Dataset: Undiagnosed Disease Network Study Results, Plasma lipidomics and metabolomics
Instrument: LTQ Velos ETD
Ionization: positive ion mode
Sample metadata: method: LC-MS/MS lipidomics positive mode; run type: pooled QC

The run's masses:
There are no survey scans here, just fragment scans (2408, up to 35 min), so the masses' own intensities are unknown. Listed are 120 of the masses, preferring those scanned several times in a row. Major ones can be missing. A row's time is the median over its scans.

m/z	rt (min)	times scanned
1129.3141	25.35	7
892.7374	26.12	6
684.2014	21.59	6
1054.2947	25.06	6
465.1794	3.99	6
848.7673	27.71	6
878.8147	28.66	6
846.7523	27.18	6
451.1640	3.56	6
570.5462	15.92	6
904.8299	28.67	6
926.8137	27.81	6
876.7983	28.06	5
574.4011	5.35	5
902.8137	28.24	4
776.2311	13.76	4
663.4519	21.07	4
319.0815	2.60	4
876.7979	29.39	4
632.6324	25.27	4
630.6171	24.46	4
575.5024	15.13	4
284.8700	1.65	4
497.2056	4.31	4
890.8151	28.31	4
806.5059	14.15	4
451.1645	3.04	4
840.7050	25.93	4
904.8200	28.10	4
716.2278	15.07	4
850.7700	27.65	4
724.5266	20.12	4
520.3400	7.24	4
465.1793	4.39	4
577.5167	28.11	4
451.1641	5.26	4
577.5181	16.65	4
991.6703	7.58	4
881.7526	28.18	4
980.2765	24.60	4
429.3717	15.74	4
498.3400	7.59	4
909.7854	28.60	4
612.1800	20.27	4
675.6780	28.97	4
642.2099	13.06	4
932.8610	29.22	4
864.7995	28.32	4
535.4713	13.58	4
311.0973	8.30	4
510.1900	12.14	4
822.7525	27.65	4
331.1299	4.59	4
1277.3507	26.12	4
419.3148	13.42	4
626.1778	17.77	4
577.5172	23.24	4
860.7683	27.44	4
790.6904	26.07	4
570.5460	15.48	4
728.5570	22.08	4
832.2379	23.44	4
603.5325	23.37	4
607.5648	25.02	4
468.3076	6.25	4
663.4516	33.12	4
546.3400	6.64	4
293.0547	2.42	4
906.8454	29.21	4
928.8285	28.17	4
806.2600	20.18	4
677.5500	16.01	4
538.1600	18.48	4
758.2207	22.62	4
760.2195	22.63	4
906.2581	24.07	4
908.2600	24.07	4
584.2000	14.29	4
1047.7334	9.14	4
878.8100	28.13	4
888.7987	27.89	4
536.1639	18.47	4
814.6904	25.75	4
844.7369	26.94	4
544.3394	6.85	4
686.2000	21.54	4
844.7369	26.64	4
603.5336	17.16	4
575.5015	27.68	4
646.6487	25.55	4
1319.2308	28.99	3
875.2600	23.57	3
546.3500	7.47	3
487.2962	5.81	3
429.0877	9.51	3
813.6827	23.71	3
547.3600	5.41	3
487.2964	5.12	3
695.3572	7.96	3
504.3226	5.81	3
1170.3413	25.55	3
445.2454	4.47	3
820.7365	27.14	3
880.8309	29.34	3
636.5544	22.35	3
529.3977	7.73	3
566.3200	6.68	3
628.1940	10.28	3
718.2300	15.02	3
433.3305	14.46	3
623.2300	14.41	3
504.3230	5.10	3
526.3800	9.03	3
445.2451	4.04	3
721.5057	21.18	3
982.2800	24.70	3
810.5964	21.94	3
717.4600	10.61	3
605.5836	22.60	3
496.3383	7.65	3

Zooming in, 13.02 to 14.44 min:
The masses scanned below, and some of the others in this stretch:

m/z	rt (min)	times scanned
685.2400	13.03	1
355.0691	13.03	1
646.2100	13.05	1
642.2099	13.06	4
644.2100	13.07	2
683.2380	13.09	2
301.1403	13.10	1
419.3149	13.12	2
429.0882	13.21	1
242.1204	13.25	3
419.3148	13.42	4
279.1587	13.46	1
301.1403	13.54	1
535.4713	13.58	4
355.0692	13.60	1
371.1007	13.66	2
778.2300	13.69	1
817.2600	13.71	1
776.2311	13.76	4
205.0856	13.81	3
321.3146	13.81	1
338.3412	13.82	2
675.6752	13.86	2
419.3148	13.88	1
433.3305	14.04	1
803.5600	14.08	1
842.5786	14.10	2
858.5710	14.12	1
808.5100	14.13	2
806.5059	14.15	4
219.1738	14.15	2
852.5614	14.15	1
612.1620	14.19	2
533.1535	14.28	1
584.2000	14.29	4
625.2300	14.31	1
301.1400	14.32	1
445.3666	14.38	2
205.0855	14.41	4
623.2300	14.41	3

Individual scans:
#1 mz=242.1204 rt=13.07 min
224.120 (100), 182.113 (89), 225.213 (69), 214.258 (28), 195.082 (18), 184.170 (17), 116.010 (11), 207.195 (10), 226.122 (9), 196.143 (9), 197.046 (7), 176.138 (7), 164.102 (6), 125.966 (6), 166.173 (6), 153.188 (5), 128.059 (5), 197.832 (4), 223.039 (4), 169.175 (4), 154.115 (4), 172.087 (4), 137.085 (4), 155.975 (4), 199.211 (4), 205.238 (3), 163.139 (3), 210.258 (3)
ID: Tentative composition C12H20NO2S+. This scan alone may not settle the call. Much of the strong signal is not assigned to this ion.

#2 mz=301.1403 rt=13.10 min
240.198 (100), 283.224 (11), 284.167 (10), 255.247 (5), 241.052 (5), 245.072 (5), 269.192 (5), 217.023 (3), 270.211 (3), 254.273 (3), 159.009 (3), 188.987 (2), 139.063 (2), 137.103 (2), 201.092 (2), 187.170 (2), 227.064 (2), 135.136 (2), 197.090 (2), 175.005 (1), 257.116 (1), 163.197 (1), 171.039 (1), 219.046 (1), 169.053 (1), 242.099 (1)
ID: Composition C16H22NaO4+; not identified further. This ion alone may not settle the call.

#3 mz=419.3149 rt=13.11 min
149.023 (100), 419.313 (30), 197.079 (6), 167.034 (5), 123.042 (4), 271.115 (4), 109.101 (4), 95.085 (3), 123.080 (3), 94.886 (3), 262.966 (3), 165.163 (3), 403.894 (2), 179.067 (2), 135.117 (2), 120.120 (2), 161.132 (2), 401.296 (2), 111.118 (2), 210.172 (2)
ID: [M+H]+ of C26H42O4; a weak lead is Diisononyl phthalate, CC(C)CCCCCCOC(=O)c1ccccc1C(=O)OCCCCCCC(C)C or something close to it. Class: Benzene and substituted derivatives.
Peak formulas, by exact mass:
- m/z 149.023 C8H5O3+
- m/z 167.034 C8H7O4+
- m/z 419.313 precursor

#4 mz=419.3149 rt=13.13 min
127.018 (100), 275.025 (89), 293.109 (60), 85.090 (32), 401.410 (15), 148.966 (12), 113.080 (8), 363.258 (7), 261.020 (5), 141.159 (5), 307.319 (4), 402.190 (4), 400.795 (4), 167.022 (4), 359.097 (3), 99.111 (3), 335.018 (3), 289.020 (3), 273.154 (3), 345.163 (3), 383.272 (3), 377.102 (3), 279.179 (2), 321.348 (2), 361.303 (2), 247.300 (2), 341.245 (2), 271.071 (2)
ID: Tentative composition C26H43O4+. Much of the strong signal is not assigned to this ion.

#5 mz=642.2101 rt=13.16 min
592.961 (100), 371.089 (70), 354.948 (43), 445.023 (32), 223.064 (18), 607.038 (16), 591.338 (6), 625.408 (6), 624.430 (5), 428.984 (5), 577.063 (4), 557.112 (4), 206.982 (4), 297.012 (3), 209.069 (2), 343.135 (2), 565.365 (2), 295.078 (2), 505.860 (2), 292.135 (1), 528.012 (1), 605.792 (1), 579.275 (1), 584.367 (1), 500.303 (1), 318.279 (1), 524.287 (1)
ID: Likely siloxane background ion. This scan alone may not settle the call.

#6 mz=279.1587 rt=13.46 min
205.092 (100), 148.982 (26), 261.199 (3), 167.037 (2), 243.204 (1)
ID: Composition C16H23O4+; not identified further. This scan alone may not settle the call. Much of the strong signal is not assigned to this ion.

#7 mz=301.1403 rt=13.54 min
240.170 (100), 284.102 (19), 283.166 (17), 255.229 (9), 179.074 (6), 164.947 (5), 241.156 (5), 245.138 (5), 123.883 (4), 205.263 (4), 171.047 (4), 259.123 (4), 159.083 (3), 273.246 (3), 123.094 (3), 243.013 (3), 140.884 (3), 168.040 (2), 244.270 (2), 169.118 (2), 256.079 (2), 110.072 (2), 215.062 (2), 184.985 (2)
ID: Tentative composition C16H22NaO4+. This scan alone may not settle the call.

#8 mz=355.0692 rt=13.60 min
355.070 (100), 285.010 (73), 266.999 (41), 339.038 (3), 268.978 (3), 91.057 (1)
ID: Likely siloxane background ion.

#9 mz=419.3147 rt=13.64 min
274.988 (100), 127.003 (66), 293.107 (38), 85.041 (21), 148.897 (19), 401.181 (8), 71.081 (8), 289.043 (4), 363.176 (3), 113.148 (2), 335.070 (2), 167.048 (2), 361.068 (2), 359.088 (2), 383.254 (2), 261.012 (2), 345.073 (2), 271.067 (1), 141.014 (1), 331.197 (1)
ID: Composition C26H43O4+; not identified further. This scan alone may not settle the call. Much of the strong signal is not assigned to this ion.

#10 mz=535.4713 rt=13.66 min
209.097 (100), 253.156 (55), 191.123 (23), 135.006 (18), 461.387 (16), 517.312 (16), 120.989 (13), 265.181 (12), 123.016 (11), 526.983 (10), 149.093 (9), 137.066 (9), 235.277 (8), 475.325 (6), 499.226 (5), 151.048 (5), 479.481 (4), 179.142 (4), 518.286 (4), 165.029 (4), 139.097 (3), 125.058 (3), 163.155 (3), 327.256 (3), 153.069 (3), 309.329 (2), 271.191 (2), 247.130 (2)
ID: Composition C34H63O4+; not identified further. This scan alone may not settle the call.

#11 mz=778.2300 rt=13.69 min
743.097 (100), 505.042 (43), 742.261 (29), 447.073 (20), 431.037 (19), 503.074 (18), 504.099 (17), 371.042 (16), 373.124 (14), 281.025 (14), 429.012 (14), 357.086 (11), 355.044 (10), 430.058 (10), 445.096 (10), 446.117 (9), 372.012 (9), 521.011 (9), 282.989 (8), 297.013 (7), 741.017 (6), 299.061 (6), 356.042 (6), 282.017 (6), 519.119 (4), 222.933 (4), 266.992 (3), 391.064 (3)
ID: Likely siloxane background ion. This scan alone may not settle the call.

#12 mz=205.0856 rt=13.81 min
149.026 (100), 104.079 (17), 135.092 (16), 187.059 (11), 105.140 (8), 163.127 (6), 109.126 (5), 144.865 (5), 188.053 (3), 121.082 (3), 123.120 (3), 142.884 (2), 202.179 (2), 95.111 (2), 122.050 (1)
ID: Composition C12H13O3+; not identified further. This scan alone may not settle the call. Much of the strong signal is not assigned to this ion.

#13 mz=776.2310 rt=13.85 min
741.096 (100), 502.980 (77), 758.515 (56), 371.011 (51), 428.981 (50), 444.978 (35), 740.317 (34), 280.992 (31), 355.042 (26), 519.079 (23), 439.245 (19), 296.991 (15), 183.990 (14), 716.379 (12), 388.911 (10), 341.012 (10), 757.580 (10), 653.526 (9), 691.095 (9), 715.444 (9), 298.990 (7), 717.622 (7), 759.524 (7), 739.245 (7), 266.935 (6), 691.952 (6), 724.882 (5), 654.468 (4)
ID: Likely siloxane background ion. This scan alone may not settle the call.

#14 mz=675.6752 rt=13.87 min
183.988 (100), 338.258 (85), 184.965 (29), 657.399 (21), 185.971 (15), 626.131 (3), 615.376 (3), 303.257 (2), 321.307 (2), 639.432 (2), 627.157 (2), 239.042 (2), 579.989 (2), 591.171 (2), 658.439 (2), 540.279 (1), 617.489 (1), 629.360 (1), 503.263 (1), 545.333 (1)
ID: Composition C44H87N2O2+; not identified further. This scan alone may not settle the call. Much of the strong signal is not assigned to this ion.

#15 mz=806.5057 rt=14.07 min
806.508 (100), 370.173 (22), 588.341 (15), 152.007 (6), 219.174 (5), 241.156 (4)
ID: [M+Na]+ of C48H69N3O6; a weak lead is CC(C)Cc1cc(Cn2c(=O)n(Cc3cc(CC(C)C)c(O)c(C(C)(C)C)c3)c(=O)n(Cc3cc(CC(C)C)c(O)c(C(C)(C)C)c3)c2=O)cc(C(C)(C)C)c1O or something close to it. Class: Benzene and substituted derivatives.
Peak formulas, by exact mass:
- m/z 152.007 C3H3N3NaO3+
- m/z 219.174 C15H23O+
- m/z 241.156 C15H22NaO+
- m/z 370.173 C18H25N3NaO4+
- m/z 806.508 precursor

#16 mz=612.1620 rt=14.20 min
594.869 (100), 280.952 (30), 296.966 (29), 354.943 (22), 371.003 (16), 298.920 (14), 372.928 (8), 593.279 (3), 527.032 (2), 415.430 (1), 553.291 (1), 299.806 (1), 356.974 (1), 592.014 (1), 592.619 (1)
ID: Likely siloxane background ion. This scan alone may not settle the call.

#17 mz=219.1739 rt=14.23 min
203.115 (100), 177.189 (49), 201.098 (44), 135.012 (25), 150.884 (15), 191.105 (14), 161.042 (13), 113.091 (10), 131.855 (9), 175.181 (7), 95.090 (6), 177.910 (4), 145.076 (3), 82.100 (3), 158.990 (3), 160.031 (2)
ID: Composition C15H23O+; not identified further. This scan alone may not settle the call. Much of the strong signal is not assigned to this ion.

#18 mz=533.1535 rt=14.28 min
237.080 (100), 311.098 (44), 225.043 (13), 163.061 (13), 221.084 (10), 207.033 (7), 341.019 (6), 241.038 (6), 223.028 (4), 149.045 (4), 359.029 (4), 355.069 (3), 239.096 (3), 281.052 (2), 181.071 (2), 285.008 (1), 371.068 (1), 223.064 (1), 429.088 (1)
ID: Ranked ion formulas (unconfirmed): C20H29N4O11S+, score 0.21.

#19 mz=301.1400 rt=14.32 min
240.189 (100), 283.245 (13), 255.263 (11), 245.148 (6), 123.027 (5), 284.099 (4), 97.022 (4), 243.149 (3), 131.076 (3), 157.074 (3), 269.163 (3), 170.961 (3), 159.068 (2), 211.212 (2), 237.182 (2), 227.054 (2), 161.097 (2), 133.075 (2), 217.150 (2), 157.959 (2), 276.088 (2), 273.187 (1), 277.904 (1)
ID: Tentative composition C16H22NaO4+. This ion alone may not settle the call.

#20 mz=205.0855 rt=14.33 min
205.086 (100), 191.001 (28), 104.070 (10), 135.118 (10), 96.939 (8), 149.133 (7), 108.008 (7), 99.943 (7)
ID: Tentative composition C12H13O3+. This scan alone may not settle the call.

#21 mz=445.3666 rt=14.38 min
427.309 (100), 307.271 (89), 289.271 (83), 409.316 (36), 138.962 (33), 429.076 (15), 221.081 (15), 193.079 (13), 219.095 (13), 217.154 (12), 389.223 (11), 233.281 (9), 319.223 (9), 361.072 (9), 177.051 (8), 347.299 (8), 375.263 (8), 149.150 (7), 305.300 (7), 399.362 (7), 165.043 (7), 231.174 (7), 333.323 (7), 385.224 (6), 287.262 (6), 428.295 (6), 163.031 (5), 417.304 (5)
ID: Tentative composition C29H49O3+. This scan alone may not settle the call. Much of the strong signal is not assigned to this ion.

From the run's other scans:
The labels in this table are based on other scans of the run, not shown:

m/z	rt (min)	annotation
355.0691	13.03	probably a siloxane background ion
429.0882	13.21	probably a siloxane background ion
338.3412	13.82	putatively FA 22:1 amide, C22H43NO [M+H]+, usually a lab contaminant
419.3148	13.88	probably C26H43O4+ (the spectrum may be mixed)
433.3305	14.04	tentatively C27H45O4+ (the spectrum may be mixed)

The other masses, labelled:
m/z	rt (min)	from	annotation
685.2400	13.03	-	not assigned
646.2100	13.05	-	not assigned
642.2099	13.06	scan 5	probably a siloxane background ion
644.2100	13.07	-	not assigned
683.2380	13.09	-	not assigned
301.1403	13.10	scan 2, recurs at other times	probably C16H22NaO4+ (perhaps background, or a peak's tail)
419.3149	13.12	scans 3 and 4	tentatively Diisononyl phthalate or an isomer, C26H42O4 [M+H]+, usually a lab contaminant
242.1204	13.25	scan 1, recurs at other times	tentatively C12H20NO2S+ (the spectrum may be mixed) (perhaps background, or a peak's tail)
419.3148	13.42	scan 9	probably C26H43O4+ (the spectrum may be mixed)
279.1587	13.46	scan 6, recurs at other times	probably C16H23O4+ (the spectrum may be mixed) (perhaps background, or a peak's tail)
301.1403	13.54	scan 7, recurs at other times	tentatively C16H22NaO4+ (perhaps background, or a peak's tail)
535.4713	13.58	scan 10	probably C34H63O4+
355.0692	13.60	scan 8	probably a siloxane background ion
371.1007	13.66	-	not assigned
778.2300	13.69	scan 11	probably a siloxane background ion
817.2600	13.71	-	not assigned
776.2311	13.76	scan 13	probably a siloxane background ion
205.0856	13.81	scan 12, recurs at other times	probably C12H13O3+ (the spectrum may be mixed) (perhaps background, or a peak's tail)
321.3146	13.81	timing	probably [M+H-NH3]+ of the molecule that gives 338.3412 (putatively FA 22:1 amide), usually a lab contaminant
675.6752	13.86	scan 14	probably C44H87N2O2+ (the spectrum may be mixed)
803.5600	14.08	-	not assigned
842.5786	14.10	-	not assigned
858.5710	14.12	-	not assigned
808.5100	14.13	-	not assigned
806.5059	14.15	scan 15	tentatively CC(C)Cc1cc(Cn2c(=O)n(Cc3cc(CC(C)C)c(O)c(C(C)(C)C)c3)c(=O)n(Cc3cc(CC(C)C)c(O)c(C(C)(C)C)c3)c2=O)cc(C(C)(C)C)c1O or an isomer, C48H69N3O6 [M+Na]+, usually a lab contaminant
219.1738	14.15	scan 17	probably C15H23O+ (the spectrum may be mixed)
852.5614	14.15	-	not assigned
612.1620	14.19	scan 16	probably a siloxane background ion
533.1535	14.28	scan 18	not assigned
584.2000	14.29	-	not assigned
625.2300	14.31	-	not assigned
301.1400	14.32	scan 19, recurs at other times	tentatively C16H22NaO4+ (perhaps background, or a peak's tail)
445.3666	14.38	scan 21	tentatively C29H49O3+ (the spectrum may be mixed)
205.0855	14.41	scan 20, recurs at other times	tentatively C12H13O3+ (perhaps background, or a peak's tail)
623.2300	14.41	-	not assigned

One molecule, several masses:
- At 13.82 min, 2 masses probably come from one molecule, putatively FA 22:1 amide (C22H43NO), usually a lab contaminant: 338.3412 [M+H]+ and 321.3146 [M+H-NH3]+.